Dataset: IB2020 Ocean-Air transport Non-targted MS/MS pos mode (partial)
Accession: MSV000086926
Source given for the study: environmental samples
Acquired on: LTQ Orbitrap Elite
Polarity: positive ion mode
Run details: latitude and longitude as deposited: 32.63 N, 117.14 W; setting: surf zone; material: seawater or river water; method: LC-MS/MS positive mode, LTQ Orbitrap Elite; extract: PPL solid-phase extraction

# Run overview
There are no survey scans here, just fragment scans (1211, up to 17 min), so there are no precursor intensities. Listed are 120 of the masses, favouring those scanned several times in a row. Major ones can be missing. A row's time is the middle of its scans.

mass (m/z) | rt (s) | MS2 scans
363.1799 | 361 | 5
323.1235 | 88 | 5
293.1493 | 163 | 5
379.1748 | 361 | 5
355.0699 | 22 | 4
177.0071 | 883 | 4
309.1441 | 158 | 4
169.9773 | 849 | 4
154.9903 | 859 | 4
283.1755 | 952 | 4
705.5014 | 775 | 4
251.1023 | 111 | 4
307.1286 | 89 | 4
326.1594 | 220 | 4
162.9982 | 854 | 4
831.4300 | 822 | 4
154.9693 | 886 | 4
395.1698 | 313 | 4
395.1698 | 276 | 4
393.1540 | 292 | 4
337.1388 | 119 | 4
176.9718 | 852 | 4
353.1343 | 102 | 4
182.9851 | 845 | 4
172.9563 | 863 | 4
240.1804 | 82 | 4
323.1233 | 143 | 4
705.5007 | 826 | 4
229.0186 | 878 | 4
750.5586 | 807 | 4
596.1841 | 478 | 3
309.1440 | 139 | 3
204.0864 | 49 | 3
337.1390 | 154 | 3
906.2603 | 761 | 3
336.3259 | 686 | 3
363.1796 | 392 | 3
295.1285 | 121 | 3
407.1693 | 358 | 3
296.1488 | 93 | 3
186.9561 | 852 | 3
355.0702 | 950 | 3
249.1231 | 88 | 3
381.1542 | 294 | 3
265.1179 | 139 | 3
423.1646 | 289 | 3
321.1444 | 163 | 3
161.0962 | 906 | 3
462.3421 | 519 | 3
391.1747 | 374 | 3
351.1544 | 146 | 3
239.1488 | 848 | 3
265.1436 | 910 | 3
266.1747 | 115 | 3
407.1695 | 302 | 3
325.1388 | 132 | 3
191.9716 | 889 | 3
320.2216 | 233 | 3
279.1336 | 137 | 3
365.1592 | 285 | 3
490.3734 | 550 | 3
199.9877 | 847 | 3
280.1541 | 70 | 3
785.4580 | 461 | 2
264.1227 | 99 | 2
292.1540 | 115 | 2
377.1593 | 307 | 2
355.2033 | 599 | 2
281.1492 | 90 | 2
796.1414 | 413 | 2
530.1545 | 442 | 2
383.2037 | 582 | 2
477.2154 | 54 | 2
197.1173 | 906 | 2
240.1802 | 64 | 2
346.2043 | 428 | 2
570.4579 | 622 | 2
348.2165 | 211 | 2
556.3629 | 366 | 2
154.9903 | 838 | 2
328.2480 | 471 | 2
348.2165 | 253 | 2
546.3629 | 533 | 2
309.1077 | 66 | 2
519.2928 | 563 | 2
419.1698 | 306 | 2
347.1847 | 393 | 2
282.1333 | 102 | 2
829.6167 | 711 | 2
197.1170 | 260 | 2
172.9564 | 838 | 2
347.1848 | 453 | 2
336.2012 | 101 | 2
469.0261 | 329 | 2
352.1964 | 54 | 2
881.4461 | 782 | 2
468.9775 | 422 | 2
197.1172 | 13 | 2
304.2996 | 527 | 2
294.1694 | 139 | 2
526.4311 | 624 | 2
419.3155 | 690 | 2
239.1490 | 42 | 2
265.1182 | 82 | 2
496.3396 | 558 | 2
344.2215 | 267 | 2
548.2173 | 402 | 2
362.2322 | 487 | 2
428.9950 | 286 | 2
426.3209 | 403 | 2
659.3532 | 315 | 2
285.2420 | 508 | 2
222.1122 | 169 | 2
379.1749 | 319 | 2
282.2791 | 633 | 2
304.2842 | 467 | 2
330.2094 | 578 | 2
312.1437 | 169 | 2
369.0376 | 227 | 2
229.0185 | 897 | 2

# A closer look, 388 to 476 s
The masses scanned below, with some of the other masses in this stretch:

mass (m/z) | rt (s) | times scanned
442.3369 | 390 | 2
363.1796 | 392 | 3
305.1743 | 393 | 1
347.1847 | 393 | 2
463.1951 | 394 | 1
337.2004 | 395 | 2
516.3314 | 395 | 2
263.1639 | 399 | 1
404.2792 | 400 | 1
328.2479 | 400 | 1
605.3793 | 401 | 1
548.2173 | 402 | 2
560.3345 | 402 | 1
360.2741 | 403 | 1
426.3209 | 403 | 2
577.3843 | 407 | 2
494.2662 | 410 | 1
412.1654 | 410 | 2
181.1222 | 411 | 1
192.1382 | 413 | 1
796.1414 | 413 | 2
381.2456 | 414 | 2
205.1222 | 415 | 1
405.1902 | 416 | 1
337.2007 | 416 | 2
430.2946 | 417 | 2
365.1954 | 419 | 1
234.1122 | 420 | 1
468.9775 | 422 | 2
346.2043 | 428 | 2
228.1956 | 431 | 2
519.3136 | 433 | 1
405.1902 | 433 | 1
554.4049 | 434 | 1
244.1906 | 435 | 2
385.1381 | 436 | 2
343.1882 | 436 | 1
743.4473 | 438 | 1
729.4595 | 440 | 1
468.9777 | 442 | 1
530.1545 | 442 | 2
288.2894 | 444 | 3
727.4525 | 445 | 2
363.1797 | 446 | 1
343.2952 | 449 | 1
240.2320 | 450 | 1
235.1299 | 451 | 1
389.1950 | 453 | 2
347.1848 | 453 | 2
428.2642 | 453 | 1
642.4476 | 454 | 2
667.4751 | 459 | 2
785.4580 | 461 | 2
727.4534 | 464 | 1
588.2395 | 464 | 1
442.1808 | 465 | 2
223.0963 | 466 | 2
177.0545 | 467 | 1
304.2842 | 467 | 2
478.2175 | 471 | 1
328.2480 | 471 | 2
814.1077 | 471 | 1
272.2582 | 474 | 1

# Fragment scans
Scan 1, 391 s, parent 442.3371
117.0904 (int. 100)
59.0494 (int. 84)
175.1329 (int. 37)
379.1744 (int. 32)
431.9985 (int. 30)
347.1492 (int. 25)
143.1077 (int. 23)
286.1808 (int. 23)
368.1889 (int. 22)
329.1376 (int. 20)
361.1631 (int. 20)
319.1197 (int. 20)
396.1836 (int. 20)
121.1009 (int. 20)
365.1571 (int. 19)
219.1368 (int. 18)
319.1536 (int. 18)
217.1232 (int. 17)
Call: [M+NH4]+ of C21H44O8; probably PPG (7), CC(O)COC(C)COC(C)COC(C)COC(C)COC(C)COC(C)CO or a near isomer.

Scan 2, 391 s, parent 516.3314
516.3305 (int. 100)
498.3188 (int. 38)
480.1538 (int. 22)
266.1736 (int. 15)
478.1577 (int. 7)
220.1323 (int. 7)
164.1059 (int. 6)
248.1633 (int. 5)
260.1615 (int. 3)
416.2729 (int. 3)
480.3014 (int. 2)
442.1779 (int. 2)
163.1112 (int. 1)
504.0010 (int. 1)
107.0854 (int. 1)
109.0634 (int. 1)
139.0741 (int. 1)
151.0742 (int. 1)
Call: Ion formula probably C30H46NO6+.
Annotated peaks:
  516.3305 = precursor
  498.3188 = C30H44NO5+ loss of H2O
  266.1736 = C15H24NO3+
  248.1633 = C15H22NO2+
  220.1323 = C13H18NO2+
  164.1059 = C10H14NO+

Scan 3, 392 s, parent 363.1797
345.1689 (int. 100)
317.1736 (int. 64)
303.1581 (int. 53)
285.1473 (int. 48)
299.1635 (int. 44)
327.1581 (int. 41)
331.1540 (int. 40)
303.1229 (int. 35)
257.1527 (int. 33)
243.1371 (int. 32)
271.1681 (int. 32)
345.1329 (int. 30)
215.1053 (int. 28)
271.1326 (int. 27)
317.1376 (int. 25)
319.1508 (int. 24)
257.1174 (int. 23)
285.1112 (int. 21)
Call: Precursor loses H2O to 345.1689, CH2O2 to 317.1736, C2H4O2 to 303.1581, CH2O2 + H2O to 299.1635.

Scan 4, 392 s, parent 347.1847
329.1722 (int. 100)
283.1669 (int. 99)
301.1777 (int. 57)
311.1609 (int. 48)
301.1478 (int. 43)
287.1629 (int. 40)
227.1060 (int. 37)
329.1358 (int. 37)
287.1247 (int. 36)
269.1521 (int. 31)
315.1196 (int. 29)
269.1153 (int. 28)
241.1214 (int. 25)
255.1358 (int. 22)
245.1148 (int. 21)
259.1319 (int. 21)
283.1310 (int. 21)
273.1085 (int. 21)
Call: Precursor loses H2O to 329.1722, CH2O2 to 301.1777, C2H4O2 to 287.1629, CH2O2 + H2O to 283.1669.

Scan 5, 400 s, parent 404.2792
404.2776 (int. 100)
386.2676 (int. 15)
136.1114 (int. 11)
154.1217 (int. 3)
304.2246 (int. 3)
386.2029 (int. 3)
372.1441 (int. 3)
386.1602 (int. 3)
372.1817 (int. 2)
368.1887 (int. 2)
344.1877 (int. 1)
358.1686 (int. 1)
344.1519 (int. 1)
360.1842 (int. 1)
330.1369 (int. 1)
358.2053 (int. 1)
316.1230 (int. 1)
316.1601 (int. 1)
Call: Candidate ion formulas, none certain: C24H38NO4+ 0.76. The first would be C24H37NO4 as [M+H]+. Assuming C24H38NO4+: peaks explained: 386.2676 C24H36NO3+, 154.1217 C9H16NO+, 136.1114 C9H14N+. Precursor loses H2O to 386.2676.

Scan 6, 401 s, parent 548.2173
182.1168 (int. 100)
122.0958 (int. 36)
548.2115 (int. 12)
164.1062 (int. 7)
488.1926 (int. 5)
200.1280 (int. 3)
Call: Candidate ion formulas, none certain: C24H40NO9P2+ 0.70. The first would be C24H39NO9P2 as [M+H]+. Assuming C24H40NO9P2+: fragments: 488.1926 C22H36NO7P2+, 182.1168 C10H16NO2+, 164.1062 C10H14NO+, 122.0958 C8H12N+.

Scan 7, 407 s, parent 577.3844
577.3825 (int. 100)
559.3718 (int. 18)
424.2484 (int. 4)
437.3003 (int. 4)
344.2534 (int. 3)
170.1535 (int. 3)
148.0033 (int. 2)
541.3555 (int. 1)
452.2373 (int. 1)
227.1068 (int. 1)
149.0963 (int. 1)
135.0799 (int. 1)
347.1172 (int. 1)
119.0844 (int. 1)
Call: Ion formula probably C32H53N2O7+. A better scan would help confirm this.
Annotated peaks:
  577.3825 = precursor
  559.3718 = C32H51N2O6+ loss of H2O
  437.3003 = C24H41N2O5+ loss of C8H12O2
  170.1535 = C10H20NO+
  149.0963 = C10H13O+
  135.0799 = C9H11O+
  119.0844 = C9H11+

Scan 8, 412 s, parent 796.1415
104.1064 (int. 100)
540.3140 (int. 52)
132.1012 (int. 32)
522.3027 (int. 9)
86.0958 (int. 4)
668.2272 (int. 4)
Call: Low-mass fragments fit 132.1012 C6H14NO2+, 104.1064 C5H14NO+. Possible markers: 104.1064 (choline).

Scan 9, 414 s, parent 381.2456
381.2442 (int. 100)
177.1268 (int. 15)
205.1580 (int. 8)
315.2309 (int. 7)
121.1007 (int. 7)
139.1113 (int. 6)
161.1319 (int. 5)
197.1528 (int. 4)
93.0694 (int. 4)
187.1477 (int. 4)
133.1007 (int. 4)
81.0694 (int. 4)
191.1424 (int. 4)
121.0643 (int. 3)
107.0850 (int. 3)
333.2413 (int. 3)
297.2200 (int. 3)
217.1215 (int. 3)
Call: Candidate ion formulas, none certain: C22H37O3S+ 0.75. Assuming C22H37O3S+: assigned ions: 333.2413 C21H33O3+, 315.2309 C21H31O2+, 297.2200 C21H29O+, 217.1215 C14H17O2+, 205.1580 C14H21O+, 197.1528 C12H21O2+, 191.1424 C13H19O+, 187.1477 C14H19+, 177.1268 C12H17O+, 161.1319 C12H17+, 139.1113 C9H15O+, 133.1007 C10H13+, 121.1007 C9H13+, 121.0643 C8H9O+, 107.0850 C8H11+, 93.0694 C7H9+, 81.0694 C6H9+. Precursor loses CH4S to 333.2413.

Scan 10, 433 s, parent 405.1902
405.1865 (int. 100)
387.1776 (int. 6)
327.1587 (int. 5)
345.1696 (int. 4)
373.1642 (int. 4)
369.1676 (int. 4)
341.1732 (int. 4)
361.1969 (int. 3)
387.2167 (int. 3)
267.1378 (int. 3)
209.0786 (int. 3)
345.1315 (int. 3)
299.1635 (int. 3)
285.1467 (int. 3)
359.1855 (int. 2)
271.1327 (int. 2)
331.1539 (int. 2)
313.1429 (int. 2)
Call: Ion C22H29O7+, likely [M+H]+ of C22H28O7; structure open.
Annotated peaks:
  405.1865 = precursor
  387.1776 = C22H27O6+ loss of H2O
  373.1642 = C21H25O6+ loss of CH4O
  369.1676 = C22H25O5+ loss of 2 H2O
  345.1315 = C19H21O6+ loss of C3H8O
  341.1732 = C21H25O4+ loss of CH2O2 + H2O
  327.1587 = C20H23O4+ loss of C2H6O3
  313.1429 = C19H21O4+ loss of C3H8O3
  299.1635 = C19H23O3+ loss of C3H6O4
  285.1467 = C18H21O3+ loss of C4H8O4

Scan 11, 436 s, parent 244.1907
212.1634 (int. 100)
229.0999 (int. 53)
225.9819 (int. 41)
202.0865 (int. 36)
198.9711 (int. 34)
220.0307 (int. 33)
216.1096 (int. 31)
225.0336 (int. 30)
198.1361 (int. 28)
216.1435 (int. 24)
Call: Ion formula probably C13H26NO3+.

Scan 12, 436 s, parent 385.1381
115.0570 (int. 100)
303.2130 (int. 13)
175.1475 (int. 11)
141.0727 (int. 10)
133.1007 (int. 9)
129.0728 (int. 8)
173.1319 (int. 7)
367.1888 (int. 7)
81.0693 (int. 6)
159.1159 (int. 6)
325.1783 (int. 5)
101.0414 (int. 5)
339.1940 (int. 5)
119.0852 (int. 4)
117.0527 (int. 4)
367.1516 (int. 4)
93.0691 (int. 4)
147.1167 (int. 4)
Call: Candidate ion formulas, none certain: C23H26ClOS+ 0.09. Low-mass fragments fit 173.1319 C13H17+, 159.1159 C12H15+, 133.1007 C10H13+, 81.0693 C6H9+.

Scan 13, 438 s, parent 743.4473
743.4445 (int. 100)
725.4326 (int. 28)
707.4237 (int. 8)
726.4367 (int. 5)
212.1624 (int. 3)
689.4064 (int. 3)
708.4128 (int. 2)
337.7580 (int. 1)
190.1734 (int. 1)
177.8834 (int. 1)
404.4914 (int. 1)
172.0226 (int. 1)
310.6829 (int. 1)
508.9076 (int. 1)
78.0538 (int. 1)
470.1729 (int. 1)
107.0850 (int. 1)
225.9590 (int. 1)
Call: Precursor loses H2O to 725.4326, 2 H2O to 707.4237.

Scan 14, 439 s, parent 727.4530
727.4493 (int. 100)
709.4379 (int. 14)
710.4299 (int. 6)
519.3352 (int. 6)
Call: Ion C41H63N2O9+, likely [M+H]+ of C41H62N2O9; structure open. A better scan would help confirm this.
Annotated peaks:
  727.4493 = precursor
  709.4379 = C41H61N2O8+ loss of H2O

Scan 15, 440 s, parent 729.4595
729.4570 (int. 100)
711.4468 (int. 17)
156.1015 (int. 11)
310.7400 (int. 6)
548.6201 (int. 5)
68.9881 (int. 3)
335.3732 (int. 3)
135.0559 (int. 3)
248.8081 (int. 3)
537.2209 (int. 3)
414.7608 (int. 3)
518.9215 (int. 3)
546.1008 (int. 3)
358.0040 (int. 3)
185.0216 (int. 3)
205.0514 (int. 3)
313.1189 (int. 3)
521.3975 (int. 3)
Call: Ion formula probably C41H63N2O9+. What was isolated is the M+2 isotope of that ion.

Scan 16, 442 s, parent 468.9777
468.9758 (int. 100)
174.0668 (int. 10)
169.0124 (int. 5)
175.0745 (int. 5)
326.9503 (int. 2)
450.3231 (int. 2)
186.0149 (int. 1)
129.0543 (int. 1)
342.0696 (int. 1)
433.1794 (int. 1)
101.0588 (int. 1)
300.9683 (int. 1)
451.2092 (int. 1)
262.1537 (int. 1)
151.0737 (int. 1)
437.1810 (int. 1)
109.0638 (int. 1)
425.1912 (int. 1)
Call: Low-mass fragments fit 129.0543 C6H9O3+, 109.0638 C7H9O+.

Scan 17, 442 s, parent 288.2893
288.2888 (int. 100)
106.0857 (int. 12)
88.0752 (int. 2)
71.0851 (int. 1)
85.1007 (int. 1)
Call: Composition C17H38NO2+; not identified further.
Annotated peaks:
  288.2888 = precursor
  85.1007 = C6H13+
  71.0851 = C5H11+

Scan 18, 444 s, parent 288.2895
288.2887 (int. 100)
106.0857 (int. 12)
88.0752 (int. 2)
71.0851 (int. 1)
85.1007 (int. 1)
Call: Composition C17H38NO2+; not identified further.
Annotated peaks:
  288.2887 = precursor
  85.1007 = C6H13+
  71.0851 = C5H11+

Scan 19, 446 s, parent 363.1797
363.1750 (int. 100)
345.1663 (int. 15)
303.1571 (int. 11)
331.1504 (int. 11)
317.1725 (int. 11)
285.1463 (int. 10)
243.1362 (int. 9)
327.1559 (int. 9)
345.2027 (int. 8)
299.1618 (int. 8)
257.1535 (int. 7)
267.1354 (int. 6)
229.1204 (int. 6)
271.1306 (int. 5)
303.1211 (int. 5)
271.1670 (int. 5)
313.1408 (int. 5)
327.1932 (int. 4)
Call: Precursor loses CH2O2 to 317.1725, C2H4O2 to 303.1571, CH2O2 + H2O to 299.1618.

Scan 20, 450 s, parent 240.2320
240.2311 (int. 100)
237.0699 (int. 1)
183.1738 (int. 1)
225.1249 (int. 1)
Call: Ion formula probably C15H30NO+. Possibly formed in the source.

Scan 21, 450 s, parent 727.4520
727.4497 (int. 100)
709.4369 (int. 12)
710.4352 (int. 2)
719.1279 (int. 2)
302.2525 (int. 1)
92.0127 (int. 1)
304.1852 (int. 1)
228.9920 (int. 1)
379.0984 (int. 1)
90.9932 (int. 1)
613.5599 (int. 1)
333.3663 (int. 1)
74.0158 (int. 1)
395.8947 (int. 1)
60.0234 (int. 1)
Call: Ion C41H63N2O9+, likely [M+H]+ of C41H62N2O9; structure open. A better scan would help confirm this.
Annotated peaks:
  727.4497 = precursor
  709.4369 = C41H61N2O8+ loss of H2O

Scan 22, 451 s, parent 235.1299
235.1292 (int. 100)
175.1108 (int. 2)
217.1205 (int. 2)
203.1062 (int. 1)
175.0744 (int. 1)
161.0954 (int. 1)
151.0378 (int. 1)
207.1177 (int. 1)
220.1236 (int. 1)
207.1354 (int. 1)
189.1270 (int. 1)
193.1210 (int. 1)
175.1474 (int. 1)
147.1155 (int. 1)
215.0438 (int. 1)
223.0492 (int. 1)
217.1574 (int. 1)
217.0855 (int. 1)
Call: Ion formula probably C12H20NaO3+.

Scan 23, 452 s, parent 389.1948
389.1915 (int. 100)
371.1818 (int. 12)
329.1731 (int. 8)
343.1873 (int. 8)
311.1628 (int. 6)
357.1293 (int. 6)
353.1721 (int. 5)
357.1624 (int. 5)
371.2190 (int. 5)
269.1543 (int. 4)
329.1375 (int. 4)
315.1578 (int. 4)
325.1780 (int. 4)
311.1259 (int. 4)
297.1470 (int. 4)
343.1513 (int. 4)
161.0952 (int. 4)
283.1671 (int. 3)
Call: Candidate ion formulas, none certain: C17H30ClN4O4+ 0.12. Precursor loses H2O to 371.1818, 2 H2O to 353.1721, CH2O2 to 343.1873, C2H4O2 to 329.1731.

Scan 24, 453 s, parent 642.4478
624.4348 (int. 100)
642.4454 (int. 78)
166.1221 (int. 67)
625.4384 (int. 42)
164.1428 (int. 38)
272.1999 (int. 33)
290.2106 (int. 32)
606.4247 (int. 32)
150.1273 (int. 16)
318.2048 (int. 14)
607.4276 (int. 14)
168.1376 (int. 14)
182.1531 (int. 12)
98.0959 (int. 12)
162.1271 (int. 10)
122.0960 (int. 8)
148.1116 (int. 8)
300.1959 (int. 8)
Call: Ion C37H60N3O6+, likely [M+H]+ of C37H59N3O6; structure open.
Annotated peaks:
  642.4454 = precursor
  624.4348 = C37H58N3O5+ loss of H2O
  606.4247 = C37H56N3O4+ loss of 2 H2O
  318.2048 = C19H28NO3+
  290.2106 = C18H28NO2+
  272.1999 = C18H26NO+
  182.1531 = C11H20NO+
  168.1376 = C10H18NO+
  166.1221 = C10H16NO+
  164.1428 = C11H18N+
  162.1271 = C11H16N+
  150.1273 = C10H16N+
  148.1116 = C10H14N+
  122.0960 = C8H12N+
  98.0959 = C6H12N+

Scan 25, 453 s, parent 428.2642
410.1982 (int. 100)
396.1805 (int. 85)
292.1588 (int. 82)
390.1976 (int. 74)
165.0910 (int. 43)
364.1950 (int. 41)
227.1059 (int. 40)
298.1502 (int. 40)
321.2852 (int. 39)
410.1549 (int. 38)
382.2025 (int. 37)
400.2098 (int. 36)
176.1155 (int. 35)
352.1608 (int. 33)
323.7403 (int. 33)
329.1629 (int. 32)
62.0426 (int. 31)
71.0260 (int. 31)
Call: Ion formula probably C22H38NO7+. A better scan would help confirm this.

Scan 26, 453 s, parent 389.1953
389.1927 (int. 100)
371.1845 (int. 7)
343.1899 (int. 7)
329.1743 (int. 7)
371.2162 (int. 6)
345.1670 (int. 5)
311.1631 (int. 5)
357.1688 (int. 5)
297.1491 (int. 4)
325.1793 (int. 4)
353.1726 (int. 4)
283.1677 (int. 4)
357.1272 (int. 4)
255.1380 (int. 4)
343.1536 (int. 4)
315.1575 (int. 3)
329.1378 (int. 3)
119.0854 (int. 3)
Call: Composition C22H29O6+; not identified further.
Annotated peaks:
  389.1927 = precursor
  371.1845 = C22H27O5+ loss of H2O
  357.1688 = C21H25O5+ loss of CH4O
  353.1726 = C22H25O4+ loss of 2 H2O
  345.1670 = C20H25O5+ loss of C2H4O
  343.1899 = C21H27O4+ loss of CH2O2
  343.1536 = C20H23O5+ loss of C2H6O
  329.1743 = C20H25O4+ loss of C2H4O2
  329.1378 = C19H21O5+ loss of C3H8O
  325.1793 = C21H25O3+ loss of CH2O2 + H2O
  315.1575 = C19H23O4+ loss of C3H6O2
  311.1631 = C20H23O3+ loss of C2H6O3
  283.1677 = C19H23O2+ loss of C3H6O4
  119.0854 = C9H11+

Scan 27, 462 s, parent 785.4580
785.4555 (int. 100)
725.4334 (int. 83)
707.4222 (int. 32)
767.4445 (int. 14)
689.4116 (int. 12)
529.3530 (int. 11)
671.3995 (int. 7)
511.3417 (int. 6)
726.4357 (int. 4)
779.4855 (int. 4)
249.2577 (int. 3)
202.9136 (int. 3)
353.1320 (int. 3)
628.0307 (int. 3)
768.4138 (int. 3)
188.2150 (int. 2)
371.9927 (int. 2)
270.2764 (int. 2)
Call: Precursor loses H2O to 767.4445, C2H4O2 to 725.4334.

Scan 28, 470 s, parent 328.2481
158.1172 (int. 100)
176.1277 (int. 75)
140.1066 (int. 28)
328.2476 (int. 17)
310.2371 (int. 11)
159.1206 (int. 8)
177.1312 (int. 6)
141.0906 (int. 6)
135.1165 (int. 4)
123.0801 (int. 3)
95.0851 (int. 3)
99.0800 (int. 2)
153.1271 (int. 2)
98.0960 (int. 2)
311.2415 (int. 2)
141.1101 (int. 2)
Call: C18H33NO4, [M+H]+, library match (level 2). SMILES CC(C)CC1NC(=O)CCCCCCCC(C)OC(=O)CC1O.
Annotated peaks:
  328.2476 = precursor
  310.2371 = C18H32NO3+ loss of H2O
  176.1277 = C8H18NO3+ loss of C10H16O
  158.1172 = C8H16NO2+ loss of C10H18O2
  140.1066 = C8H14NO+ loss of C10H20O3
  135.1165 = C10H15+ loss of C8H19NO4
  123.0801 = C8H11O+

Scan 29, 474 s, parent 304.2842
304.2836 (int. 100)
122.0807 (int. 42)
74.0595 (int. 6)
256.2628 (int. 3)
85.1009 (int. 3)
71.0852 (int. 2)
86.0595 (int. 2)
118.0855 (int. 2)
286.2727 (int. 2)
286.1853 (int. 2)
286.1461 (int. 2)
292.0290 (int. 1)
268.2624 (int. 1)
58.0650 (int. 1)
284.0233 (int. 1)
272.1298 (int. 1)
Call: Composition C17H38NO3+; not identified further.
Annotated peaks:
  304.2836 = precursor
  286.2727 = C17H36NO2+ loss of H2O
  256.2628 = C16H34NO+ loss of CH4O2
  122.0807 = C4H12NO3+ loss of C13H26
  118.0855 = C5H12NO2+ loss of C12H26O
  86.0595 = C4H8NO+
  85.1009 = C6H13+
  74.0595 = C3H8NO+
  71.0852 = C5H11+

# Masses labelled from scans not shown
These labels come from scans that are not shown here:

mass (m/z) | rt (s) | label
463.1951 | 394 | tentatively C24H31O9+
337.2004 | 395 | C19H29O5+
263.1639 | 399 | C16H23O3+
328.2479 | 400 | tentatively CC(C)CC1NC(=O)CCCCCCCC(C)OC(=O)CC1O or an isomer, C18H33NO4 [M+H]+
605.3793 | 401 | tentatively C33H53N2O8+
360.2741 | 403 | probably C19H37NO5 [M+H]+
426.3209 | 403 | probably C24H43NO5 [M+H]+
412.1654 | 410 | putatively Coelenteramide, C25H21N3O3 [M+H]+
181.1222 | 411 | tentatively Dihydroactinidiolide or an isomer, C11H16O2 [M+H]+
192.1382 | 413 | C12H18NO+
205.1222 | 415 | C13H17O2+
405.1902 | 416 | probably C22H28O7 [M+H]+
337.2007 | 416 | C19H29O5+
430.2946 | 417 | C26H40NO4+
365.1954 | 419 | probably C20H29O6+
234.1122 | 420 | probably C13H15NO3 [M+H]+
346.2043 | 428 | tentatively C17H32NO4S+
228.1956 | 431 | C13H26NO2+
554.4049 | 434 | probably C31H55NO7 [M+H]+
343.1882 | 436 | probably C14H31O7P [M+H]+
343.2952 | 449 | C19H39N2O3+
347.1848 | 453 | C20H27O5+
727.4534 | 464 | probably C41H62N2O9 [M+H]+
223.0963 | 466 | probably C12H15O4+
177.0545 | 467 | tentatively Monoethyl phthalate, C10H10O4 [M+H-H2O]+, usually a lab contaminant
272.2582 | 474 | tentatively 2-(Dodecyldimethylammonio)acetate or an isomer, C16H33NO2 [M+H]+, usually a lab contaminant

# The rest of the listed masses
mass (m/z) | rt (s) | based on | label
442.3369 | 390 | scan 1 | likely PPG (7) or an isomer, C21H44O8 [M+NH4]+, usually a lab contaminant
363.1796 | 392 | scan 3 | not assigned
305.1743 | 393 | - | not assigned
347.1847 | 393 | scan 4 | not assigned
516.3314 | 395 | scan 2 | tentatively C30H46NO6+
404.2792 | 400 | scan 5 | not assigned
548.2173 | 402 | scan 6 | not assigned
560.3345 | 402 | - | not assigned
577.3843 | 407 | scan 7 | tentatively C32H53N2O7+
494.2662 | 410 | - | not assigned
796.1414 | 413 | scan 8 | not assigned
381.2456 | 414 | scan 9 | not assigned
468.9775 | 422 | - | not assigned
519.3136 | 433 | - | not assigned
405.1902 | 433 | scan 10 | probably C22H28O7 [M+H]+
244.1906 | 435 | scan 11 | tentatively C13H26NO3+
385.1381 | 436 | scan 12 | not assigned
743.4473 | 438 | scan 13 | not assigned
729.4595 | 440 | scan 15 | perhaps an isotope peak of C41H63N2O9+
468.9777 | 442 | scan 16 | not assigned
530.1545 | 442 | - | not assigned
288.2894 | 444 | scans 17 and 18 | C17H38NO2+
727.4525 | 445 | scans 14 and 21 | probably C41H62N2O9 [M+H]+
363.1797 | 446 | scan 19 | not assigned
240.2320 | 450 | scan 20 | tentatively C15H30NO+
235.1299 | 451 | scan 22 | tentatively C12H20NaO3+
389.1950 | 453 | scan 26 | C22H29O6+
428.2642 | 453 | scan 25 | tentatively C22H38NO7+
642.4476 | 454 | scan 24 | probably C37H59N3O6 [M+H]+
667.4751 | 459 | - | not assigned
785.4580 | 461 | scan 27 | not assigned
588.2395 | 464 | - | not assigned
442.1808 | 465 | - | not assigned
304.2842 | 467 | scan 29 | C17H38NO3+
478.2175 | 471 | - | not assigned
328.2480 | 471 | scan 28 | putatively CC(C)CC1NC(=O)CCCCCCCC(C)OC(=O)CC1O, C18H33NO4 [M+H]+
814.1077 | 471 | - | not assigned